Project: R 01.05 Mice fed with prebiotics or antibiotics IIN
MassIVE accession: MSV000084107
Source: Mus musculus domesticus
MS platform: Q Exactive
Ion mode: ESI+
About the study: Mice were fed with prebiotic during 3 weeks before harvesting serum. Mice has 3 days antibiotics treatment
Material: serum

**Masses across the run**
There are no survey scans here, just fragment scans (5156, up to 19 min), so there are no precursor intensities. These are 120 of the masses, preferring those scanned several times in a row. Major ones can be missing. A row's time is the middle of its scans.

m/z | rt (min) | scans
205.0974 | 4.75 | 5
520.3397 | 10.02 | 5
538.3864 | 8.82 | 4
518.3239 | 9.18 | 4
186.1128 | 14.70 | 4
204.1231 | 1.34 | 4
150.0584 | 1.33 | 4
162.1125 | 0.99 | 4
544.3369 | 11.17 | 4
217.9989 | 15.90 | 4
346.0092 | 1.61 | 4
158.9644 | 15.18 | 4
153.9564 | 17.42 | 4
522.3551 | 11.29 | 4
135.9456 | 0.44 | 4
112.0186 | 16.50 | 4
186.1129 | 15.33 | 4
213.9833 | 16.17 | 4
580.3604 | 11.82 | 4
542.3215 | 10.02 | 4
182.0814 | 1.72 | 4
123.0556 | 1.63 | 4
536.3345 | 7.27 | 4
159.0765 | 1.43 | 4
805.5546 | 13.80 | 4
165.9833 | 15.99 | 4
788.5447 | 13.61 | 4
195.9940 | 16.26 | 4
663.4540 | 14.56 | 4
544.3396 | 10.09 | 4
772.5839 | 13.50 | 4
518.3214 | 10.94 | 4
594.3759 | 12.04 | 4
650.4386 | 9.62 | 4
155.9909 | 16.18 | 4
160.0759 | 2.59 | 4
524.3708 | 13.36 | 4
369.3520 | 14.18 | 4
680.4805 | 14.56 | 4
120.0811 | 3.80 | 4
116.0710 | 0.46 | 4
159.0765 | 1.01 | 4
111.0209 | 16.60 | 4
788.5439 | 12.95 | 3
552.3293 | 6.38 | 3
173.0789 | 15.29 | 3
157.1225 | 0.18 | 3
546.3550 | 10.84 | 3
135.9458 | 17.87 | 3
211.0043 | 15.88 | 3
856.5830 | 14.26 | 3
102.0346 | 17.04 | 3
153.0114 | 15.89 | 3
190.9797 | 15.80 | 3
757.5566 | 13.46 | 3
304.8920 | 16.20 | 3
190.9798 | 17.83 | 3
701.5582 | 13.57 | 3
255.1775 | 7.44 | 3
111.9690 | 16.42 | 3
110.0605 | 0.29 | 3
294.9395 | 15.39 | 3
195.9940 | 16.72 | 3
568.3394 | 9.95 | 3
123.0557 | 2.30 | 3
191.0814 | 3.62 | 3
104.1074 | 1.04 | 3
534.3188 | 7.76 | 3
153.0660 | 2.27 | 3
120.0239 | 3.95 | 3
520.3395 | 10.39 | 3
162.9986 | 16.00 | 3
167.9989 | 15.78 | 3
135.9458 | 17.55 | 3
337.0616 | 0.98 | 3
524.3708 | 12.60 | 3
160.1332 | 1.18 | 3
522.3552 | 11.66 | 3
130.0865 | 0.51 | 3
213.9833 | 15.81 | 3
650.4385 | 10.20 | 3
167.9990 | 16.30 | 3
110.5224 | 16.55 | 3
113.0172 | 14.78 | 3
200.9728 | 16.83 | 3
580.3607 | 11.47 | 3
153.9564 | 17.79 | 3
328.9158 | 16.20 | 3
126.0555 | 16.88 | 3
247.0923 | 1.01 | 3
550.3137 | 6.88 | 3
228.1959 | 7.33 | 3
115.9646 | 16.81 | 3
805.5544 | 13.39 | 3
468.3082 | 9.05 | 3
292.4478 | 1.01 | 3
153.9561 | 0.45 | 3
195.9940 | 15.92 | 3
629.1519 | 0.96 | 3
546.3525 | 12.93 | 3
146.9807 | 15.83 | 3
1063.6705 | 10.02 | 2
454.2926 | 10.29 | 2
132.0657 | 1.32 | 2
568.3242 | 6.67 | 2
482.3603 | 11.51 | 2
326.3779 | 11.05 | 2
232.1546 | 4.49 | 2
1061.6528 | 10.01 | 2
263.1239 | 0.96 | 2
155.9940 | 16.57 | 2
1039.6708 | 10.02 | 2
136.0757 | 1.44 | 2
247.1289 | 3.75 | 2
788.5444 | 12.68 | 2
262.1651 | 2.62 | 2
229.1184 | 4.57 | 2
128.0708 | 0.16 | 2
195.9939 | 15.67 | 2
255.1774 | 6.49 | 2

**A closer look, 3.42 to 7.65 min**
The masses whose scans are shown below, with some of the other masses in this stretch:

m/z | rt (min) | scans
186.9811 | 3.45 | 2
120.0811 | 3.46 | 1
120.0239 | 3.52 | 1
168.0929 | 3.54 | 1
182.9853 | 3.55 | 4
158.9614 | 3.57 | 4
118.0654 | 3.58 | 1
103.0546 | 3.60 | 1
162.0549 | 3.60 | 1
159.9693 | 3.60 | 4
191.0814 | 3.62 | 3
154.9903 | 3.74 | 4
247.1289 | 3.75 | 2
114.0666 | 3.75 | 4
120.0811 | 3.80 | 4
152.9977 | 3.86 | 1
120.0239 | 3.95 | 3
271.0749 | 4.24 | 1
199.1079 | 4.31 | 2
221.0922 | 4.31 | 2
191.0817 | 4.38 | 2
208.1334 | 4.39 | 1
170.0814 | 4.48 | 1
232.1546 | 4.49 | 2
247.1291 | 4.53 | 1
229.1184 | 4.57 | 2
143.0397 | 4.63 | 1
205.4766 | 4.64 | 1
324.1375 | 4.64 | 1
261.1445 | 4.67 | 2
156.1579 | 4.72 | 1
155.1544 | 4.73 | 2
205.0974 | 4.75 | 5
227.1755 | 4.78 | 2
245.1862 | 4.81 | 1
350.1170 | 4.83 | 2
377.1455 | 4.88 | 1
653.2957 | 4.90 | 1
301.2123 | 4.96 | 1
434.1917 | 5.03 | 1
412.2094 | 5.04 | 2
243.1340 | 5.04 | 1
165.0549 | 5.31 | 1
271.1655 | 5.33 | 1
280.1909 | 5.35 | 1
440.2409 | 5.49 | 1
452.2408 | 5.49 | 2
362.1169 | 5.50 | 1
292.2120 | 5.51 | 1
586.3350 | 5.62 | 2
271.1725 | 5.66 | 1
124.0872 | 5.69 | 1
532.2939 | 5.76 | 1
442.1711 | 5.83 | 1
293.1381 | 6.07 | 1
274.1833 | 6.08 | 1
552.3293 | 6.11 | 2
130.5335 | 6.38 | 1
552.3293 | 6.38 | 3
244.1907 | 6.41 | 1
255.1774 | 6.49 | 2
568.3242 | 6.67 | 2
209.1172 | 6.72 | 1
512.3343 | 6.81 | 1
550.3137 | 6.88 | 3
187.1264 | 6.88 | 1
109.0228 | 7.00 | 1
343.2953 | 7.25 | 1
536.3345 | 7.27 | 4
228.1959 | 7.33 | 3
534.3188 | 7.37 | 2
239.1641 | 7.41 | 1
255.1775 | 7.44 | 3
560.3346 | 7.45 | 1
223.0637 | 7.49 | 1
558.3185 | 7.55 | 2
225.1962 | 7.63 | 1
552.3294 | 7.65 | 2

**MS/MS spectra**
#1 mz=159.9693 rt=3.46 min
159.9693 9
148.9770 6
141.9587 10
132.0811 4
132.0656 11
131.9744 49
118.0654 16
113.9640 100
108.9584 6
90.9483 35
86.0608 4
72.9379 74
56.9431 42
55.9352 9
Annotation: Likely inorganic or metal-containing ion. Confidence 0.80.

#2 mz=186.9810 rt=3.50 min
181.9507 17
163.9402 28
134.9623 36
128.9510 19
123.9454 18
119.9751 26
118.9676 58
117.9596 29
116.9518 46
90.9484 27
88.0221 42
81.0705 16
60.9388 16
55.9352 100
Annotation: Likely inorganic or metal-containing ion. Confidence 0.80.

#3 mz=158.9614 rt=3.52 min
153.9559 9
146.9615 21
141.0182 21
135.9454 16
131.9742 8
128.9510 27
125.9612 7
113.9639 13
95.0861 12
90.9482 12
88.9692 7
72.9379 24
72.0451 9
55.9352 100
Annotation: Likely salt cluster ion. Confidence 0.97.

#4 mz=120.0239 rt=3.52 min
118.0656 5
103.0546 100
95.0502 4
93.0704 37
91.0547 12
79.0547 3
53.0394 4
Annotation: No confident match or formula.

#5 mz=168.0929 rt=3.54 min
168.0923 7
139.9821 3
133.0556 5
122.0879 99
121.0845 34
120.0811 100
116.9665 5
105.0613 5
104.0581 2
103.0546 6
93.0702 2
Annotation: Precursor loses CH2O2 to 122.0879. Low-mass fragments fit 103.0546 C8H7+.

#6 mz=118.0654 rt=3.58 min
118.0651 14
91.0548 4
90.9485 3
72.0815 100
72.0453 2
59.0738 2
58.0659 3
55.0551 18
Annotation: Best ion formula, uncertain: C8H8N+. Some main peaks are unassigned, so the spectrum may be mixed.

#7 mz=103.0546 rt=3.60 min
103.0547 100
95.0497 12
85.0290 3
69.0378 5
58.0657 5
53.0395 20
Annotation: Composition C8H7+; not identified further. A better scan would help confirm this.

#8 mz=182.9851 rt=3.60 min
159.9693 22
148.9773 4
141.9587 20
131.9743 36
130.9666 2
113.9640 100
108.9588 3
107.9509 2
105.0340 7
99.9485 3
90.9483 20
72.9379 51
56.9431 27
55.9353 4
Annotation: Likely inorganic or metal-containing ion. Confidence 0.80.

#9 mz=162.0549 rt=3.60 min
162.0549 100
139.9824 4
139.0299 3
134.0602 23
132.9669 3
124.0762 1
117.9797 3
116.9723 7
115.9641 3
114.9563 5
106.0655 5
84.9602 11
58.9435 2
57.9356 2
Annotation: Composition C9H8NO2+; not identified further.

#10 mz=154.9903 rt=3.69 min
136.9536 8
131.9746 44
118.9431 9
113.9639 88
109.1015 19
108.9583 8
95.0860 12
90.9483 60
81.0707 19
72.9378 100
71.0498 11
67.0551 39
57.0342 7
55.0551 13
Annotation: Probably not a sample metabolite as such: iron adduct ion, FeC4H7N2O+. Confidence 0.95.

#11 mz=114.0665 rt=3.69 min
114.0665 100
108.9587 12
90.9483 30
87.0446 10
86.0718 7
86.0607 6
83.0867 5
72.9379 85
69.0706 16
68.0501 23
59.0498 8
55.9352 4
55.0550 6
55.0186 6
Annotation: Best ion formula, uncertain: C4H8N3O+.

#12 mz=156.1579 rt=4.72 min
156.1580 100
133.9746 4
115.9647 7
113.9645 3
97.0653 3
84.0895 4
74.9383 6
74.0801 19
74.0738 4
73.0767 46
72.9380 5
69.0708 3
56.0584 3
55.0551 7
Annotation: Composition C9H19N2+; not identified further. Confidence 0.97. Likely class: Organonitrogen compounds. What was isolated is the M+1 isotope of that ion.

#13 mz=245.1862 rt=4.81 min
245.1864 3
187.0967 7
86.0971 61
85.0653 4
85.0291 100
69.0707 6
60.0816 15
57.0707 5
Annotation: Tentatively Leucylleucine, CC(C)CC(N)C(=O)NC(CC(C)C)C(=O)O or a related isomer (C12H24N2O3, [M+H]+). Confidence 0.52.
Peak assignments:
- 57.0707 C4H9+ (loss of C8H16N2O3)
- 60.0816 C3H10N+ (loss of C9H15NO3)
- 69.0707 C5H9+ (loss of C7H16N2O3)
- 85.0291 C4H5O2+ (loss of C8H20N2O)
- 85.0653 C5H9O+ (loss of C7H16N2O2)
- 86.0971 C5H12N+ (loss of C7H13NO3)
- 245.1864 precursor

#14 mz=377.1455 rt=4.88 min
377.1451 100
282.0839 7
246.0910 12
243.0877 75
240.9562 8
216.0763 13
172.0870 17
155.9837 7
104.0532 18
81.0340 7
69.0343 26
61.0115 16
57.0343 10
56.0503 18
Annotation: [M+H]+ of C17H20N4O6; best candidate, uncertain: Riboflavin, Cc1cc2nc3c(=O)[nH]c(=O)nc-3n(CC(O)C(O)C(O)CO)c2cc1C. Confidence 0.61. Likely class: Pteridines and derivatives.
Candidates for C17H20N4O6 [M+H]+, with the chance of each:
- 61% Riboflavin, Cc1cc2nc3c(=O)[nH]c(=O)nc-3n(CC(O)C(O)C(O)CO)c2cc1C
- 12% Cc1cc2nc3[nH]c(=O)n(CC(O)C(O)C(O)CO)c(=O)c3nc2cc1C
- 9% Cc1cc2nc(-c3nnco3)c(=O)n(CC(O)C(O)C(O)CO)c2cc1C
- 5% Cc1cccc2c1nc1c(=O)n(C)c(=O)nc-1n2CC(O)C(O)C(O)CO
- 13% something else
Peak assignments:
- 56.0503 C3H6N+
- 57.0343 C3H5O+
- 69.0343 C4H5O+
- 81.0340 C5H5O+
- 172.0870 C10H10N3+
- 246.0910 C15H10N4+•
- 377.1451 precursor

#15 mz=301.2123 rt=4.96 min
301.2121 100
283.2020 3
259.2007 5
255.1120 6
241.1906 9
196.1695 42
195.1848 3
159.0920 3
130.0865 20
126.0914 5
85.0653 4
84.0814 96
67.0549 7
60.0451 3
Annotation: Likely formula C15H28N2O4 ([M+H]+, ion C15H29N2O4+). Confidence 0.90.
Candidates for C15H28N2O4 [M+H]+, with the chance of each:
- 18% CCCCCCC(=O)NCCCCC(NC(C)=O)C(=O)O (in silico)
- 4% CCCCCCC(=O)NC(CCCCNC(C)=O)C(=O)O (in silico)
- 78% something else
Peak assignments:
- 67.0549 C5H7+
- 84.0814 C5H10N+
- 85.0653 C5H9O+
- 126.0914 C7H12NO+ (loss of C8H17NO3)
- 130.0865 C6H12NO2+ (loss of C9H17NO2)
- 196.1695 C12H22NO+ (loss of C3H7NO3)
- 301.2121 precursor

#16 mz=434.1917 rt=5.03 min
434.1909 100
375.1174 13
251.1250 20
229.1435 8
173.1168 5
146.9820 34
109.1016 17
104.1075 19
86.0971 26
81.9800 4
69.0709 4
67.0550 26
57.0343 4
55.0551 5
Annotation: Tentatively the lipid LPC 9:1;O (C17H34NO8P, [M+Na]+). Confidence 0.82.
Peak assignments:
- 55.0551 C4H7+
- 57.0343 C3H5O+
- 67.0550 C5H7+
- 69.0709 C5H9+
- 86.0971 C5H12N+
- 104.1075 C5H14NO+
- 109.1016 C8H13+
- 146.9820 C2H5NaO4P+
- 229.1435 C12H21O4+
- 434.1909 precursor

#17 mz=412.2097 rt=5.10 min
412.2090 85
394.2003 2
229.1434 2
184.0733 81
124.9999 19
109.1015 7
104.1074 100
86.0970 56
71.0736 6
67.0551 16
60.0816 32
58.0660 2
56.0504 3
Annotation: Appears at about the same time as scan 16, and together they fit one molecule, C17H34NO8P, as [M+Na]+ there and [M+H]+ here. Tentatively the lipid LPC 9:1;O (C17H34NO8P, [M+H]+). Confidence 0.76.
Peak assignments:
- 60.0816 C3H10N+
- 67.0551 C5H7+
- 86.0970 C5H12N+
- 104.1074 C5H14NO+
- 109.1015 C8H13+
- 124.9999 C2H6O4P+
- 184.0733 C5H15NO4P+
- 412.2090 precursor

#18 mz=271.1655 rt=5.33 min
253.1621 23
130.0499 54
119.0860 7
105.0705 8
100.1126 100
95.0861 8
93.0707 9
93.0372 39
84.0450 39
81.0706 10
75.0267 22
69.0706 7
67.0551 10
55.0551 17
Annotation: Best ion formula, uncertain: C13H23N2O4+. The call may need more than this one scan. Confidence 0.64.
Peak assignments:
- 55.0551 C4H7+
- 67.0551 C5H7+
- 69.0706 C5H9+
- 81.0706 C6H9+ (loss of C7H14N2O4)
- 84.0450 C4H6NO+ (loss of C9H17NO3)
- 93.0707 C7H9+ (loss of C6H14N2O4)
- 95.0861 C7H11+ (loss of C6H12N2O4)
- 100.1126 C6H14N+ (loss of C7H9NO4)
- 105.0705 C8H9+ (loss of C5H14N2O4)
- 119.0860 C9H11+ (loss of C4H12N2O4)
- 130.0499 C5H8NO3+ (loss of C8H15NO)

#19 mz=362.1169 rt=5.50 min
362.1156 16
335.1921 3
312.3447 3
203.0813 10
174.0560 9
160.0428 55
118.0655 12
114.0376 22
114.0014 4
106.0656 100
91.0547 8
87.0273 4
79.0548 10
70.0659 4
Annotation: [M+H]+ of C17H19N3O4S, probably Metampicillin, C=NC(C(O)=NC1C(=O)N2C1SC(C)(C)C2C(=O)O)c1ccccc1. Confidence 0.86. Likely class: Peptidomimetics.
Candidates for C17H19N3O4S [M+H]+, with the chance of each:
- 86% Metampicillin, C=NC(C(O)=NC1C(=O)N2C1SC(C)(C)C2C(=O)O)c1ccccc1
- 14% something else
Peak assignments:
- 70.0659 C4H8N+
- 79.0548 C6H7+ (piece *c1ccccc1)
- 91.0547 C7H7+ benzyl/tropylium
- 106.0656 C7H8N+
- 114.0014 C4H4NOS+
- 114.0376 C5H8NS+
- 118.0655 C8H8N+ (piece *C(N=C)c1ccccc1)
- 160.0428 C6H10NO2S+
- 174.0560 C10H8NO2+ (loss of C7H12N2O2S)
- 362.1156 precursor

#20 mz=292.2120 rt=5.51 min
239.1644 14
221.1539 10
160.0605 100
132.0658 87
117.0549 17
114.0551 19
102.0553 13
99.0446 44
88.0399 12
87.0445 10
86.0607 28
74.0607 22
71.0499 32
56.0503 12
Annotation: Low-mass fragments fit 132.0658 C5H10NO3+, 117.0549 C5H9O3+, 102.0553 C4H8NO2+, 88.0399 C3H6NO2+, 87.0445 C4H7O2+, 86.0607 C4H8NO+, 74.0607 C3H8NO+, 71.0499 C4H7O+, 56.0503 C3H6N+.

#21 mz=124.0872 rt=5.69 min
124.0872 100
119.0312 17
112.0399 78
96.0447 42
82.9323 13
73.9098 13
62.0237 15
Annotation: Unassigned.

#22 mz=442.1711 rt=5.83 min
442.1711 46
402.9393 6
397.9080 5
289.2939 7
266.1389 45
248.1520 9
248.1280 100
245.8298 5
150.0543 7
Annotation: Best ion formula, uncertain: C20H28NO10+.

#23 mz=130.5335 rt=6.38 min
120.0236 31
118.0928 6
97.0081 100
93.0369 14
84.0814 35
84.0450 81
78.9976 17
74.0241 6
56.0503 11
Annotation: Unknown.

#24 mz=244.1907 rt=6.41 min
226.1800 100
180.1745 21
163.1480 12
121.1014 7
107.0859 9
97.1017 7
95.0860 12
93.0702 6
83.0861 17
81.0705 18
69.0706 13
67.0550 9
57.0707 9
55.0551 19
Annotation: Likely formula C13H25NO3 ([M+H]+, ion C13H26NO3+). Confidence 0.98.
Candidates for C13H25NO3 [M+H]+, with the chance of each:
- 21% 13-amino-13-oxotridecanoic acid, NC(=O)CCCCCCCCCCCC(=O)O (in silico)
- 79% something else
Peak assignments:
- 55.0551 C4H7+ (loss of C9H19NO3)
- 57.0707 C4H9+ (loss of C9H17NO3)
- 67.0550 C5H7+ (loss of C8H19NO3)
- 69.0706 C5H9+ (loss of C8H17NO3)
- 81.0705 C6H9+ (loss of C7H17NO3)
- 83.0861 C6H11+ (loss of C7H15NO3)
- 93.0702 C7H9+
- 95.0860 C7H11+ (loss of C6H15NO3)
- 97.1017 C7H13+ (loss of C6H13NO3)
- 107.0859 C8H11+
- 121.1014 C9H13+
- 163.1480 C12H19+
- 180.1745 C12H22N+ (loss of CH2O2 + H2O)

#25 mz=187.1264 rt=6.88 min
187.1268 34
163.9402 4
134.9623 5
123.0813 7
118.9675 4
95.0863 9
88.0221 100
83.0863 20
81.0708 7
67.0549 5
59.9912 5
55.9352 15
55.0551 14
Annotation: [M+H]+ of C9H18N2S, probably 3-cyclohexyl-1,1-dimethylthiourea, CN(C)C(=S)NC1CCCCC1. Confidence 0.70.
Candidates for C9H18N2S [M+H]+, with the chance of each:
- 70% 3-cyclohexyl-1,1-dimethylthiourea, CN(C)C(=S)NC1CCCCC1
- 30% something else
Peak assignments:
- 55.0551 C4H7+ (loss of C5H12N2S)
- 59.9912 CH2NS+ (loss of C8H17N)
- 67.0549 C5H7+ (loss of C4H12N2S)
- 81.0708 C6H9+ (loss of C3H10N2S)
- 83.0863 C6H11+ (piece *C1CCCCC1)
- 88.0221 C3H6NS+ (loss of C6H13N)
- 95.0863 C7H11+ (loss of C2H8N2S)
- 187.1268 precursor

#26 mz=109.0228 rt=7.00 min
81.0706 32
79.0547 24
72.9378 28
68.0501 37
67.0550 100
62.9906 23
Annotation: No annotation.

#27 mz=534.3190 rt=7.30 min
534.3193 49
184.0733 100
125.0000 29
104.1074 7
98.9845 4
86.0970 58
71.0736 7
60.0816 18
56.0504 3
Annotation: Likely the lipid PC 18:2 (C26H48NO8P, [M+H]+). Confidence 0.72.
Peak assignments:
- 60.0816 C3H10N+
- 86.0970 C5H12N+
- 98.9845 H4O4P+
- 104.1074 C5H14NO+
- 125.0000 C2H6O4P+
- 184.0733 C5H15NO4P+
- 534.3193 precursor

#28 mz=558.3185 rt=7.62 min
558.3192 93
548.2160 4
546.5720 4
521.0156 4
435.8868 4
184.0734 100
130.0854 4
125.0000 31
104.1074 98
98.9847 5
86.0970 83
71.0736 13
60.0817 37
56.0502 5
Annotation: Tentatively the lipid LPC 20:5;O (C28H48NO8P, [M+H]+). Confidence 0.66.
Peak assignments:
- 56.0502 C3H6N+
- 60.0817 C3H10N+
- 86.0970 C5H12N+
- 98.9847 H4O4P+
- 104.1074 C5H14NO+
- 125.0000 C2H6O4P+
- 184.0734 C5H15NO4P+
- 558.3192 precursor

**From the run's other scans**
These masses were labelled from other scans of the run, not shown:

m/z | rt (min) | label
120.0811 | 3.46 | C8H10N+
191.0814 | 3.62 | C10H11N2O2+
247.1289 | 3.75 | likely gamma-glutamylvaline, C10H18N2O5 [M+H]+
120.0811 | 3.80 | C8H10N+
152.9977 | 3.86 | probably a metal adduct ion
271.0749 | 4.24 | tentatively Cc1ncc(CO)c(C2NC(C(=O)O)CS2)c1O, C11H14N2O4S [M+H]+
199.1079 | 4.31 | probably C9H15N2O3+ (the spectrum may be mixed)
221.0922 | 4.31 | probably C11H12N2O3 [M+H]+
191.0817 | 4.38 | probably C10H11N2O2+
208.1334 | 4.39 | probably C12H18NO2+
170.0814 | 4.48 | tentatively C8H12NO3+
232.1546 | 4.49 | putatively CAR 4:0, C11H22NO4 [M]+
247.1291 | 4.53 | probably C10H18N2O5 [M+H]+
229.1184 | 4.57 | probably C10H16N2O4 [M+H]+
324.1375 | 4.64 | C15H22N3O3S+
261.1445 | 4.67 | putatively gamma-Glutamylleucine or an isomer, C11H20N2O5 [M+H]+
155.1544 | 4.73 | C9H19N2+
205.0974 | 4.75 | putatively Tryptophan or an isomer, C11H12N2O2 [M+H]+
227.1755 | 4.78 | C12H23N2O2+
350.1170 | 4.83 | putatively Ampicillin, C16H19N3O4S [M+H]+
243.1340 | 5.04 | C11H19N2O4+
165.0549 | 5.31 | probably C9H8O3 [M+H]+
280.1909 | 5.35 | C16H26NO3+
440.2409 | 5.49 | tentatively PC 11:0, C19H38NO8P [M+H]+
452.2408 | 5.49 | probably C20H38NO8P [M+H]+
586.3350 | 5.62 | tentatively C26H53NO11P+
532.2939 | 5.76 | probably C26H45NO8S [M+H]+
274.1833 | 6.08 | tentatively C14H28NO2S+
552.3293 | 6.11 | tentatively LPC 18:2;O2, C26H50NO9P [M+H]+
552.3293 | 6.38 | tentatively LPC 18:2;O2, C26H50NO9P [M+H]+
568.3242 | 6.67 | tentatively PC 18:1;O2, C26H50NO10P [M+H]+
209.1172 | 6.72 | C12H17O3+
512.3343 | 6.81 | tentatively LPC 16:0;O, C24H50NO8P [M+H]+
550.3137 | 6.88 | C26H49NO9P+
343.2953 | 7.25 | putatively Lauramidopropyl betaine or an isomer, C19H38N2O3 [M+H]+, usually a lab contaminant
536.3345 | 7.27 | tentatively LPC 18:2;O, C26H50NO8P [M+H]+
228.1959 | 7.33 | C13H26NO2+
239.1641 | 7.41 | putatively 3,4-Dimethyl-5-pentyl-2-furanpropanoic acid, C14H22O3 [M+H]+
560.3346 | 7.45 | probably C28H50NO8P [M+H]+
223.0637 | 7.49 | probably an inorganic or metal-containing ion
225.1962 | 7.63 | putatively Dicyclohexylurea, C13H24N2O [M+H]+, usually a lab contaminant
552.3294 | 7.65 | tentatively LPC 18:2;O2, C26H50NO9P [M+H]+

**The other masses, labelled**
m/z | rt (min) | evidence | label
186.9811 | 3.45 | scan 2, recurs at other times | probably an inorganic or metal-containing ion (perhaps background, or a peak's tail)
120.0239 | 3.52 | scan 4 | no label
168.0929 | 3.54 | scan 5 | no label
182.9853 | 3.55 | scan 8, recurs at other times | probably an inorganic or metal-containing ion (perhaps background, or a peak's tail)
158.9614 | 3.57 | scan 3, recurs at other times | probably a salt cluster ion (perhaps background, or a peak's tail)
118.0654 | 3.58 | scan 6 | tentatively C8H8N+ (the spectrum may be mixed)
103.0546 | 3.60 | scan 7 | probably C8H7+
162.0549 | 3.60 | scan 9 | probably C9H8NO2+
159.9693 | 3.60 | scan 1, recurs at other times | probably an inorganic or metal-containing ion (perhaps background, or a peak's tail)
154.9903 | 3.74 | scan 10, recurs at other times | probably an iron adduct ion (perhaps background, or a peak's tail)
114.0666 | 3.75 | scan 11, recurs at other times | tentatively C4H8N3O+ (perhaps background, or a peak's tail)
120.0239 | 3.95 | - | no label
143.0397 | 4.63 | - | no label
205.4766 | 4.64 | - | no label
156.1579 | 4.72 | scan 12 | perhaps an isotope peak of C9H19N2+
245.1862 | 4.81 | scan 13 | tentatively Leucylleucine or an isomer, C12H24N2O3 [M+H]+
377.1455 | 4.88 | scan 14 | tentatively Riboflavin, C17H20N4O6 [M+H]+
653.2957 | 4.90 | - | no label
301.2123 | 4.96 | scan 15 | probably C15H28N2O4 [M+H]+
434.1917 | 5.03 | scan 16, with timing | probably [M+Na]+ of the molecule that gives 412.2094 (tentatively LPC 9:1;O)
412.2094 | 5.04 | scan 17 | tentatively LPC 9:1;O, C17H34NO8P [M+H]+
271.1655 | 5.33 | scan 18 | tentatively C13H23N2O4+
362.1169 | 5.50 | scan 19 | likely Metampicillin, C17H19N3O4S [M+H]+
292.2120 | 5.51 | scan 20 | no label
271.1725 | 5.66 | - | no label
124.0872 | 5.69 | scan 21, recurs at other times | no label (perhaps background, or a peak's tail)
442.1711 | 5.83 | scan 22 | tentatively C20H28NO10+
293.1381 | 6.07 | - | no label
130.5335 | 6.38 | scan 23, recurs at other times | no label (perhaps background, or a peak's tail)
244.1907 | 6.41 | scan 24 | probably C13H25NO3 [M+H]+
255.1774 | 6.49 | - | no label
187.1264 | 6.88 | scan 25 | likely 3-cyclohexyl-1,1-dimethylthiourea, C9H18N2S [M+H]+
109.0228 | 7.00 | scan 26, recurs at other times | no label (perhaps background, or a peak's tail)
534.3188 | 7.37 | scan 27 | likely PC 18:2, C26H48NO8P [M+H]+
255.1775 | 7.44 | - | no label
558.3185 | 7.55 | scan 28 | tentatively LPC 20:5;O, C28H48NO8P [M+H]+

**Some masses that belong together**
- At 5.04 min, 2 masses probably come from one molecule, tentatively LPC 9:1;O (C17H34NO8P): 412.2094 [M+H]+ and 434.1917 [M+Na]+.